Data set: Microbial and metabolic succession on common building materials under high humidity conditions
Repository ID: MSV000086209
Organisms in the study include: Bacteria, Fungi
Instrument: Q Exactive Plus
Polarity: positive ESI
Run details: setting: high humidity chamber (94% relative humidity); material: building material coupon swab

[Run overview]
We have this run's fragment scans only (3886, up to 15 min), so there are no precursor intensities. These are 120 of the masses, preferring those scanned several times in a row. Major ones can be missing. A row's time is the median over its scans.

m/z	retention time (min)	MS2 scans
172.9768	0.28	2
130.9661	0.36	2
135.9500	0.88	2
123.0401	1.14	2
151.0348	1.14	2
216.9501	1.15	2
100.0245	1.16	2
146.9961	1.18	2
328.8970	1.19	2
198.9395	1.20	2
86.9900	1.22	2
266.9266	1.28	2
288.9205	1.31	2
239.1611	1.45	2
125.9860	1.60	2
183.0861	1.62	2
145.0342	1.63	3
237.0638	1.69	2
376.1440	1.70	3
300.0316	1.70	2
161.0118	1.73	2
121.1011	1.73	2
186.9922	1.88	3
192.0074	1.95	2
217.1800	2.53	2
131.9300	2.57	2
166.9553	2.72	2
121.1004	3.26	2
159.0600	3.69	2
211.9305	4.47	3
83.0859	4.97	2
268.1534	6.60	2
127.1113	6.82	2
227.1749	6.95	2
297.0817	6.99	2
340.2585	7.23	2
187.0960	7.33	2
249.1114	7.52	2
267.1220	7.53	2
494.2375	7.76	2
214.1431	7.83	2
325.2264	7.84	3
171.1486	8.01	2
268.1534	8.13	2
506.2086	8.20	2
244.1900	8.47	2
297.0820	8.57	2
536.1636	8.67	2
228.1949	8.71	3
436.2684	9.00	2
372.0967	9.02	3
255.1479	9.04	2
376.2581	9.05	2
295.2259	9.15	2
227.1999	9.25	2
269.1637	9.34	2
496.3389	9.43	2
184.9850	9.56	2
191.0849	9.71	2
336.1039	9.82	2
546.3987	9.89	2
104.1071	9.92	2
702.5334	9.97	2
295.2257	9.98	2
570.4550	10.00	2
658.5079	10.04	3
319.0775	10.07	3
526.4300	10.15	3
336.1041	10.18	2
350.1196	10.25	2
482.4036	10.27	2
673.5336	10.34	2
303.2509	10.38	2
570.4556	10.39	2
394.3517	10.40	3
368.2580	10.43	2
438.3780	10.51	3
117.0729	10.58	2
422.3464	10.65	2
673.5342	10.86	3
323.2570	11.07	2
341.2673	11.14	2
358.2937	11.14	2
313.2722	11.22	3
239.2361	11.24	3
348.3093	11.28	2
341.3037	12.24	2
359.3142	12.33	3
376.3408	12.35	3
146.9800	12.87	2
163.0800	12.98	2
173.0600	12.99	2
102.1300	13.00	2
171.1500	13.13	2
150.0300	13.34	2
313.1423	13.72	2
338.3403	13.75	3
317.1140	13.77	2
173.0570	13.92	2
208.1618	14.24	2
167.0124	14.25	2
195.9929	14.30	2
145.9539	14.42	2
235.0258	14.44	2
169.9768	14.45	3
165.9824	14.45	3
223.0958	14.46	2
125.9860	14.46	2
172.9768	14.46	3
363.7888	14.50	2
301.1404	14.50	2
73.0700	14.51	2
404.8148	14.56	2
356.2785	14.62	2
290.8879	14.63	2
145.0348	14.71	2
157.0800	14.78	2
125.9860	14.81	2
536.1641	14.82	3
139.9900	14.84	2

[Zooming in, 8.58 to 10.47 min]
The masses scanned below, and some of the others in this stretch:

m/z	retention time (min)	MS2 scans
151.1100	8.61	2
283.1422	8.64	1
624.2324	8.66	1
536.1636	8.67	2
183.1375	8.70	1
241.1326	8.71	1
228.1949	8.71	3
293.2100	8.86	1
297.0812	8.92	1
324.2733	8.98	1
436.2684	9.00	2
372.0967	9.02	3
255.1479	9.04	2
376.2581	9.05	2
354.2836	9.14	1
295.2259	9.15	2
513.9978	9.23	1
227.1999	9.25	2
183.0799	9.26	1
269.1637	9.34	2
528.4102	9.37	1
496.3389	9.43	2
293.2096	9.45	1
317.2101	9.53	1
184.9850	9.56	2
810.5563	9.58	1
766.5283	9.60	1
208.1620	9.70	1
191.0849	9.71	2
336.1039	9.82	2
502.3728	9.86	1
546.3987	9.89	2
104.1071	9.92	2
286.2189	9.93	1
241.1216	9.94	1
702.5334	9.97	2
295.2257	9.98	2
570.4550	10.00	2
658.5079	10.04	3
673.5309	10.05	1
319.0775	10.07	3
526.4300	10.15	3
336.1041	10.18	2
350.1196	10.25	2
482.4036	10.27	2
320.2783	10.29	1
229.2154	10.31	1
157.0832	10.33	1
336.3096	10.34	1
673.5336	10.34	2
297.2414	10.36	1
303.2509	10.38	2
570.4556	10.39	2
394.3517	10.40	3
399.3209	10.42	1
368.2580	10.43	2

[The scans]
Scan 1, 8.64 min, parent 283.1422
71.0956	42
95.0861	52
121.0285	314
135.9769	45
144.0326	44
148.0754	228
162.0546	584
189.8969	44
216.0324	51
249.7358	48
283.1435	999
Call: Tentatively N-[4-[4-(dimethylamino)benzoyl]phenyl]acetamide, CC(=O)Nc1ccc(C(=O)c2ccc(N(C)C)cc2)cc1 (C17H18N2O2, [M+H]+). (p = 0.55). Likely class: Benzene and substituted derivatives.
Possible structures for C17H18N2O2 [M+H]+ (probability): 55% N-[4-[4-(dimethylamino)benzoyl]phenyl]acetamide, CC(=O)Nc1ccc(C(=O)c2ccc(N(C)C)cc2)cc1; 45% none of these
Fragment ions: m/z 95.0861 C7H11+; m/z 121.0285 C7H5O2+; m/z 148.0754 C9H10NO+; m/z 162.0546 C9H8NO2+; m/z 283.1435 C17H19N2O2+ precursor

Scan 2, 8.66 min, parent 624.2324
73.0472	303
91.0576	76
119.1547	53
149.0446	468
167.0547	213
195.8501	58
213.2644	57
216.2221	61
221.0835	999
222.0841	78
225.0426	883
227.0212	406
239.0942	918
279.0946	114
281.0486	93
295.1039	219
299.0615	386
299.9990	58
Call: Likely siloxane background ion. (p = 0.95)

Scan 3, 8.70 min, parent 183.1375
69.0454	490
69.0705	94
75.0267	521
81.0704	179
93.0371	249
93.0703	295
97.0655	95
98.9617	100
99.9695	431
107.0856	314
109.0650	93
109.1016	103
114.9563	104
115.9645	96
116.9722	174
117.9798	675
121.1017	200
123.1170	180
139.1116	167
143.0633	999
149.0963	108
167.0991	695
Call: Best ion formula, uncertain: C11H19O2+. Some main peaks are unassigned, so the spectrum may be mixed.

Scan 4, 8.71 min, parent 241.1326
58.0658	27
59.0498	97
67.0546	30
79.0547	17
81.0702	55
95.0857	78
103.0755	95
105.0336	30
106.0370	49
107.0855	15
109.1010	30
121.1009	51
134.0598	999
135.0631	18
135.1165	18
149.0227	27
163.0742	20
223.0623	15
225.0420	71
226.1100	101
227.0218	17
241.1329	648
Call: Likely formula C15H16N2O ([M+H]+, ion C15H17N2O+). (p = 0.96). Likely class: Benzene and substituted derivatives.
Possible structures for C15H16N2O [M+H]+ (probability): 35% bis[4-(methylamino)phenyl]methanone, CNc1ccc(C(=O)c2ccc(NC)cc2)cc1; 12% 1,3-Dimethyl-1,3-diphenylurea, CN(C(=O)N(C)c1ccccc1)c1ccccc1; 53% none of these
Fragment ions: m/z 59.0498 C3H7O+; m/z 81.0702 C6H9+; m/z 95.0857 C7H11+; m/z 121.1009 C9H13+; m/z 134.0598 C8H8NO+; m/z 226.1100 C14H14N2O+•; m/z 241.1329 C15H17N2O+ precursor

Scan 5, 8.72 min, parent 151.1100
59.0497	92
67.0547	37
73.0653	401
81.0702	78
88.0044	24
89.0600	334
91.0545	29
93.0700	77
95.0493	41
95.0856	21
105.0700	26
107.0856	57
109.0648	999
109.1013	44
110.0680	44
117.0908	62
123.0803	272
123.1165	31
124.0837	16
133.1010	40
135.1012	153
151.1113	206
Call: Likely formula C10H14O ([M+H]+, ion C10H15O+). (p = 0.79).
Possible structures for C10H14O [M+H]+ (probability): 43% 2-Methyl-5-(prop-1-en-2-yl)cyclohex-3-enone, C=C(C)C1C=CC(C)C(=O)C1; 9% 1s-(-)-Verbenone, CC1=CC(=O)C2CC1C2(C)C; 4% Carvone, C=C(C)C1CC=C(C)C(=O)C1; 44% none of these
Fragment ions: m/z 59.0497 C3H7O+ (loss of C7H8); m/z 73.0653 C4H9O+ (loss of C6H6); m/z 81.0702 C6H9+ (loss of C4H6O); m/z 93.0700 C7H9+ (loss of C3H6O); m/z 95.0493 C6H7O+ (loss of C4H8); m/z 107.0856 C8H11+ (loss of C2H4O); m/z 109.0648 C7H9O+ (loss of C3H6); m/z 109.1013 C8H13+ (loss of C2H2O); m/z 123.0803 C8H11O+ (loss of C2H4); m/z 133.1010 C10H13+ (loss of H2O); m/z 151.1113 C10H15O+ precursor

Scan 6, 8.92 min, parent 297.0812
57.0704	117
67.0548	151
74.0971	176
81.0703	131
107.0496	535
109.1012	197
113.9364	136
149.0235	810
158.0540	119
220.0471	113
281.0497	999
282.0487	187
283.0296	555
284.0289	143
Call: Low-mass fragments fit 107.0496 C7H7O+, 81.0703 C6H9+, 74.0971 C4H12N+, 67.0548 C5H7+, 57.0704 C4H9+. No formula scored well. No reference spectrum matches.

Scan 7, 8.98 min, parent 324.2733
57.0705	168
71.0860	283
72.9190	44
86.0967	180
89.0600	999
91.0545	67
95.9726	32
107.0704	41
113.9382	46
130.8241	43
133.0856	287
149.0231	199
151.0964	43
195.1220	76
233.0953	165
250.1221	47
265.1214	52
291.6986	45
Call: Likely formula C16H34O5 ([M+NH4]+, ion C16H38NO5+). (p = 0.98). Likely class: Organooxygen compounds.
Possible structures for C16H34O5 [M+NH4]+ (probability): 41% CCCCCCCCOCCOCCOCCOCCO; 12% 2-[2-[2-(2-octan-3-yloxyethoxy)ethoxy]ethoxy]ethanol, CCCCCC(CC)OCCOCCOCCOCCO; 4% 2-[2-[2-(2-octan-2-yloxyethoxy)ethoxy]ethoxy]ethanol, CCCCCCC(C)OCCOCCOCCOCCO; 4% 2-[2-[2-[2-(3-methylheptoxy)ethoxy]ethoxy]ethoxy]ethanol, CCCCC(C)CCOCCOCCOCCOCCO; 39% none of these
Fragment ions: m/z 57.0705 C4H9+; m/z 71.0860 C5H11+; m/z 89.0600 C4H9O2+; m/z 91.0545 C7H7+; m/z 107.0704 C4H11O3+; m/z 133.0856 C6H13O3+; m/z 151.0964 C6H15O4+; m/z 195.1220 C8H19O5+

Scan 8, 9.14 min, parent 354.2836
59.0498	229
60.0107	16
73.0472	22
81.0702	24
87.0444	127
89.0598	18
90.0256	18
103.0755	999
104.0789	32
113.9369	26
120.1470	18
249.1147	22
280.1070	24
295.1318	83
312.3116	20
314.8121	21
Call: Likely formula C17H36O6 ([M+NH4]+, ion C17H40NO6+). (p = 0.91). Likely class: Organooxygen compounds.
Possible structures for C17H36O6 [M+NH4]+ (probability): 42% CCCCOCCOCCOCOCCOCCOCCCC; 58% none of these
Fragment ions: m/z 59.0498 C3H7O+; m/z 87.0444 C4H7O2+; m/z 103.0755 C5H11O2+

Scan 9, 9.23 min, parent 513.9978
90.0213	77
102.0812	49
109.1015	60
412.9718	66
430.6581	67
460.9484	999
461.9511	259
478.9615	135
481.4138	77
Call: Precursor loses H2O + NH3 to 478.9615. Low-mass fragments fit 109.1015 C8H13+. No formula scored well. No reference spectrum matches.

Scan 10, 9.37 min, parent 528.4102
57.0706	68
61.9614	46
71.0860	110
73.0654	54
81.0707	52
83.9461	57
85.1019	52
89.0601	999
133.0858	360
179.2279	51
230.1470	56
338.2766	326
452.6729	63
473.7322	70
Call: Likely formula C26H54O9 ([M+NH4]+, ion C26H58NO9+). (p = 0.94). Likely class: Organooxygen compounds.
Possible structures for C26H54O9 [M+NH4]+ (probability): 51% CCCCCCCCCCOCCOCCOCCOCCOCCOCCOCCOCCO; 49% none of these
Fragment ions: m/z 57.0706 C4H9+; m/z 71.0860 C5H11+; m/z 73.0654 C4H9O+; m/z 81.0707 C6H9+; m/z 85.1019 C6H13+; m/z 89.0601 C4H9O2+; m/z 133.0858 C6H13O3+

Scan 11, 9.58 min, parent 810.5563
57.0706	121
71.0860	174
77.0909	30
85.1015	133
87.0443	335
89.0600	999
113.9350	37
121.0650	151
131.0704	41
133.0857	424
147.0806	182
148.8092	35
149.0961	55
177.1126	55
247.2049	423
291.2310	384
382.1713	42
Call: Likely formula C41H76O14 ([M+NH4]+, ion C41H80NO14+). (p = 0.93). Likely class: Phenol ethers.
Possible structures for C41H76O14 [M+NH4]+ (probability): 46% CCCCCCCCCc1ccc(OCCOCCOCCOCCOCCOCCOCCOCCOCCOCCOCCOCCOCCO)cc1; 7% CCCCCCC(C)(C)c1ccc(OCCOCCOCCOCCOCCOCCOCCOCCOCCOCCOCCOCCOCCO)cc1; 5% CCC(C)CCC(CC)c1ccc(OCCOCCOCCOCCOCCOCCOCCOCCOCCOCCOCCOCCOCCO)cc1; 4% CCCCCC(C)(CC)c1ccc(OCCOCCOCCOCCOCCOCCOCCOCCOCCOCCOCCOCCOCCO)cc1; 38% none of these
Fragment ions: m/z 57.0706 C4H9+; m/z 71.0860 C5H11+; m/z 85.1015 C6H13+; m/z 87.0443 C4H7O2+; m/z 89.0600 C4H9O2+; m/z 121.0650 C8H9O+; m/z 131.0704 C6H11O3+; m/z 133.0857 C6H13O3+; m/z 147.0806 C10H11O+; m/z 149.0961 C10H13O+; m/z 177.1126 C8H17O4+; m/z 247.2049 C17H27O+; m/z 291.2310 C19H31O2+; m/z 382.1713 C15H28NO10+

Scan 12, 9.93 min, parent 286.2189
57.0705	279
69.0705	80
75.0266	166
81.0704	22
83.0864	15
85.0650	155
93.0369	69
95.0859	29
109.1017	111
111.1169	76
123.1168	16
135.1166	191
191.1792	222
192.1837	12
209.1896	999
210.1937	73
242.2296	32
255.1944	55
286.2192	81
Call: Level 4: C16H32NOS+.
Fragment ions: m/z 57.0705 C4H9+; m/z 69.0705 C5H9+; m/z 75.0266 C3H7S+; m/z 85.0650 C5H9O+; m/z 93.0369 C3H9OS+; m/z 109.1017 C8H13+; m/z 111.1169 C8H15+; m/z 135.1166 C10H15+; m/z 191.1792 C14H23+; m/z 209.1896 C14H25O+ (loss of C2H7NS); m/z 286.2192 C16H32NOS+ precursor

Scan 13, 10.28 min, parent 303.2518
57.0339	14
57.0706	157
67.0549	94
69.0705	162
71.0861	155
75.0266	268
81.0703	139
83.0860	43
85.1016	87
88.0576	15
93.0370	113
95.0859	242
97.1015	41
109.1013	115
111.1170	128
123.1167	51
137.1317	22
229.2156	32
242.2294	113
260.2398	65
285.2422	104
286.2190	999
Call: Ion formula C17H35O4+; adduct and structure open. Some main peaks are unassigned, so the spectrum may be mixed.

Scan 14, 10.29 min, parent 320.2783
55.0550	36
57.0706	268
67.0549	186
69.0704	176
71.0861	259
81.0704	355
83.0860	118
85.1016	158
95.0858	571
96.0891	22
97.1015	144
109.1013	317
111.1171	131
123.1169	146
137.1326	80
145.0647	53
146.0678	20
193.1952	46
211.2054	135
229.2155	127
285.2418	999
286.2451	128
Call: Likely formula C17H34O4 ([M+NH4]+, ion C17H38NO4+). (p = 0.99). Likely class: Glycerolipids.
Fragment ions: m/z 57.0706 C4H9+; m/z 67.0549 C5H7+; m/z 69.0704 C5H9+; m/z 71.0861 C5H11+; m/z 81.0704 C6H9+; m/z 83.0860 C6H11+; m/z 85.1016 C6H13+; m/z 95.0858 C7H11+; m/z 97.1015 C7H13+; m/z 109.1013 C8H13+; m/z 111.1171 C8H15+; m/z 123.1169 C9H15+; m/z 137.1326 C10H17+; m/z 193.1952 C14H25+; m/z 211.2054 C14H27O+; m/z 229.2155 C14H29O2+ (loss of C3H9NO2); m/z 285.2418 C17H33O3+ (loss of H2O + NH3)

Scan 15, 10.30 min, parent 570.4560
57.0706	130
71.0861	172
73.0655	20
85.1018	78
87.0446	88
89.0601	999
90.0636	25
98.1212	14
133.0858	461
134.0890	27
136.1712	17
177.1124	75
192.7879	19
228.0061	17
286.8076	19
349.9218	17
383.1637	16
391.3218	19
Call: Tentatively CCCCCCCCCCCCCOCCOCCOCCOCCOCCOCCOCCOCCO or a related isomer (C29H60O9, [M+NH4]+). (p = 0.54). Likely class: Organooxygen compounds.
Fragment ions: m/z 57.0706 C4H9+; m/z 71.0861 C5H11+; m/z 85.1018 C6H13+; m/z 87.0446 C4H7O2+; m/z 89.0601 C4H9O2+; m/z 133.0858 C6H13O3+; m/z 177.1124 C8H17O4+

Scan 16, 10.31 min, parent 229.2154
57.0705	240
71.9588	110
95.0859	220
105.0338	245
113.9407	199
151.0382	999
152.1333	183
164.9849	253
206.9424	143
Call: Likely formula C14H28O2 ([M+H]+, ion C14H29O2+).

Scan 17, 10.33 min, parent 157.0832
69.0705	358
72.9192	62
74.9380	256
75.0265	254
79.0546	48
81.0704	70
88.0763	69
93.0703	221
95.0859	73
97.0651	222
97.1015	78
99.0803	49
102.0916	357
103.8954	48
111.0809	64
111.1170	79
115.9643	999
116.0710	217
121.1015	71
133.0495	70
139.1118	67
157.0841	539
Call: Ion formula C6H14NaO3+; adduct and structure open. Another ion of the same compound would help confirm this. Some main peaks are unassigned, so the spectrum may be mixed.

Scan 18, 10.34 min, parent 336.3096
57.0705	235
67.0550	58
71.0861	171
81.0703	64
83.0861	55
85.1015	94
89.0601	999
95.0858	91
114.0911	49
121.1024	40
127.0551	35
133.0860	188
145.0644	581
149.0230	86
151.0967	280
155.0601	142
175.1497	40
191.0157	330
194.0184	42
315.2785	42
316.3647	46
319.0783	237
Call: Tentatively Triethylene Glycol Monododecyl Ether, CCCCCCCCCCCCOCCOCCOCCO or a related isomer (C18H38O4, [M+NH4]+). (p = 0.66). Likely class: Organooxygen compounds.
Fragment ions: m/z 57.0705 C4H9+; m/z 67.0550 C5H7+; m/z 71.0861 C5H11+; m/z 81.0703 C6H9+; m/z 83.0861 C6H11+; m/z 85.1015 C6H13+; m/z 95.0858 C7H11+; m/z 151.0967 C6H15O4+

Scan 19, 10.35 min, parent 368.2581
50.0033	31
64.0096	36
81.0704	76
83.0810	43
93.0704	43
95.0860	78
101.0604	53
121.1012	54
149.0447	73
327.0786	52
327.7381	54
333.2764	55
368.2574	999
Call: Best ion formula, uncertain: C24H34NO2+. A better scan would help confirm this. (p = 0.76).
Fragment ions: m/z 50.0033 C3N+; m/z 81.0704 C6H9+; m/z 93.0704 C7H9+; m/z 95.0860 C7H11+; m/z 101.0604 C5H9O2+; m/z 121.1012 C9H13+; m/z 368.2574 C24H34NO2+ precursor

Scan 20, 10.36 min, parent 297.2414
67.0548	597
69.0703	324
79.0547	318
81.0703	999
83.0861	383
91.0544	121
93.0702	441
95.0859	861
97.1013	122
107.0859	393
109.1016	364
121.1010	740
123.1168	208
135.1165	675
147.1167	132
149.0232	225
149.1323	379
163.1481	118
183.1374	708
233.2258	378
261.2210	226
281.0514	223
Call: A weak lead: FA 18:1;O2, C18H34O4, [M+H-H2O]+. (p = 0.53).
Fragment ions: m/z 67.0548 C5H7+; m/z 69.0703 C5H9+; m/z 79.0547 C6H7+; m/z 81.0703 C6H9+; m/z 83.0861 C6H11+; m/z 91.0544 C7H7+; m/z 93.0702 C7H9+; m/z 95.0859 C7H11+; m/z 97.1013 C7H13+; m/z 107.0859 C8H11+; m/z 109.1016 C8H13+; m/z 121.1010 C9H13+; m/z 123.1168 C9H15+; m/z 135.1165 C10H15+; m/z 147.1167 C11H15+; m/z 149.1323 C11H17+; m/z 163.1481 C12H19+; m/z 183.1374 C11H19O2+; m/z 233.2258 C17H29+ (loss of CH2O2 + H2O); m/z 261.2210 C18H29O+ (loss of 2 H2O)

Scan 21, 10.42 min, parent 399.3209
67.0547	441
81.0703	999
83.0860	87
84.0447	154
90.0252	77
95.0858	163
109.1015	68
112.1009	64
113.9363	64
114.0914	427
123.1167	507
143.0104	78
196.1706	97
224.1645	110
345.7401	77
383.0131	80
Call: Best ion formula, uncertain: C22H43N2O4+. Another ion of the same compound would help confirm this. (p = 0.56).
Fragment ions: m/z 67.0547 C5H7+; m/z 81.0703 C6H9+; m/z 83.0860 C6H11+; m/z 84.0447 C4H6NO+; m/z 95.0858 C7H11+; m/z 109.1015 C8H13+; m/z 114.0914 C6H12NO+; m/z 123.1167 C9H15+; m/z 224.1645 C13H22NO2+

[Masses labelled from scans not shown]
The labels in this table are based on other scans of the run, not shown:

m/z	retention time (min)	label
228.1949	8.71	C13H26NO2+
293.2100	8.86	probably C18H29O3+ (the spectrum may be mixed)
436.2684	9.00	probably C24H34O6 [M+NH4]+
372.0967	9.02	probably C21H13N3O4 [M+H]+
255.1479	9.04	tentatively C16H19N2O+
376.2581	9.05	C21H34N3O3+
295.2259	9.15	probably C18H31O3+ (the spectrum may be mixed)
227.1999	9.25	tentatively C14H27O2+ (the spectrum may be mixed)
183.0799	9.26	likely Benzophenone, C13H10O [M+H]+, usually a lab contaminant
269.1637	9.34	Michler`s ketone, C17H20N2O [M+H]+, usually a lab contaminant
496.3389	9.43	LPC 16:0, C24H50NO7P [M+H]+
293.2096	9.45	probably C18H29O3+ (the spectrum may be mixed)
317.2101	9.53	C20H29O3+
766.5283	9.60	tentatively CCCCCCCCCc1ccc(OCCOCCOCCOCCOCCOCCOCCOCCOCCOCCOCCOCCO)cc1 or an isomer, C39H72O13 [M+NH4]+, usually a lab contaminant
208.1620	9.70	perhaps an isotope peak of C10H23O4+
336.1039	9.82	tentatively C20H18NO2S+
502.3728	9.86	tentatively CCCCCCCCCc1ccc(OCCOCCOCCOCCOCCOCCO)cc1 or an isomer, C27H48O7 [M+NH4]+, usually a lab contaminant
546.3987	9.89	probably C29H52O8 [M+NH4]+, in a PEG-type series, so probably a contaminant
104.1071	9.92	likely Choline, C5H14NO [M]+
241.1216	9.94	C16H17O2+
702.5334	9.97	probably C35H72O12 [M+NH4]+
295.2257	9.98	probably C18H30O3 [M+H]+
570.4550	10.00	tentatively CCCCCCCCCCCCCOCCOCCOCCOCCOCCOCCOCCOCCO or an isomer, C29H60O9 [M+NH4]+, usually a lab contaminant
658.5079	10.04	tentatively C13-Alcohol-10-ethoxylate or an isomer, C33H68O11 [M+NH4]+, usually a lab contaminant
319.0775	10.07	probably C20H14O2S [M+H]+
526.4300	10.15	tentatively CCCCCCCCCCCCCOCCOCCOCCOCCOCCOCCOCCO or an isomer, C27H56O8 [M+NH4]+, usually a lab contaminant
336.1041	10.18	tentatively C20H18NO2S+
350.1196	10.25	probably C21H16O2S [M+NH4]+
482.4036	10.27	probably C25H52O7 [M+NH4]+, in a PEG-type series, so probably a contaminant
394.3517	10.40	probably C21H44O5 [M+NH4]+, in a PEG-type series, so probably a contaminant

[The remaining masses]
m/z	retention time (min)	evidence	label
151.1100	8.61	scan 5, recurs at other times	probably C10H14O [M+H]+ (perhaps background, or a peak's tail)
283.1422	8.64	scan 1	tentatively N-[4-[4-(dimethylamino)benzoyl]phenyl]acetamide, C17H18N2O2 [M+H]+
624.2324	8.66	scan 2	probably a siloxane background ion
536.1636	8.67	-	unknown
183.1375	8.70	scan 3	tentatively C11H19O2+ (the spectrum may be mixed)
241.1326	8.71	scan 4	probably C15H16N2O [M+H]+
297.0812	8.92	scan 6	unknown
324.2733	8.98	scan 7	probably C16H34O5 [M+NH4]+
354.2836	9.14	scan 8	probably C17H36O6 [M+NH4]+
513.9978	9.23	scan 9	unknown
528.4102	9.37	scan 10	probably C26H54O9 [M+NH4]+
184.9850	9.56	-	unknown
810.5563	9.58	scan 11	probably C41H76O14 [M+NH4]+, in a PEG-type series, so probably a contaminant
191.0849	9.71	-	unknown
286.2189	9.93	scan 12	C16H32NOS+
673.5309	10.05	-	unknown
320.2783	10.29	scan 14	probably C17H34O4 [M+NH4]+
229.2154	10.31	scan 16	probably C14H28O2 [M+H]+
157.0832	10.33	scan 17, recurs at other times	probably C6H14NaO3+ (the spectrum may be mixed) (perhaps background, or a peak's tail)
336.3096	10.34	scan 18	tentatively Triethylene Glycol Monododecyl Ether or an isomer, C18H38O4 [M+NH4]+, usually a lab contaminant
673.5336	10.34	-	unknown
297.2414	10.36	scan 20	tentatively FA 18:1;O2, C18H34O4 [M+H-H2O]+
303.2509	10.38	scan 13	probably C17H35O4+ (the spectrum may be mixed)
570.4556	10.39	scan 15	tentatively CCCCCCCCCCCCCOCCOCCOCCOCCOCCOCCOCCOCCO or an isomer, C29H60O9 [M+NH4]+, usually a lab contaminant
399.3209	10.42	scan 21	tentatively C22H43N2O4+
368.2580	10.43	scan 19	tentatively C24H34NO2+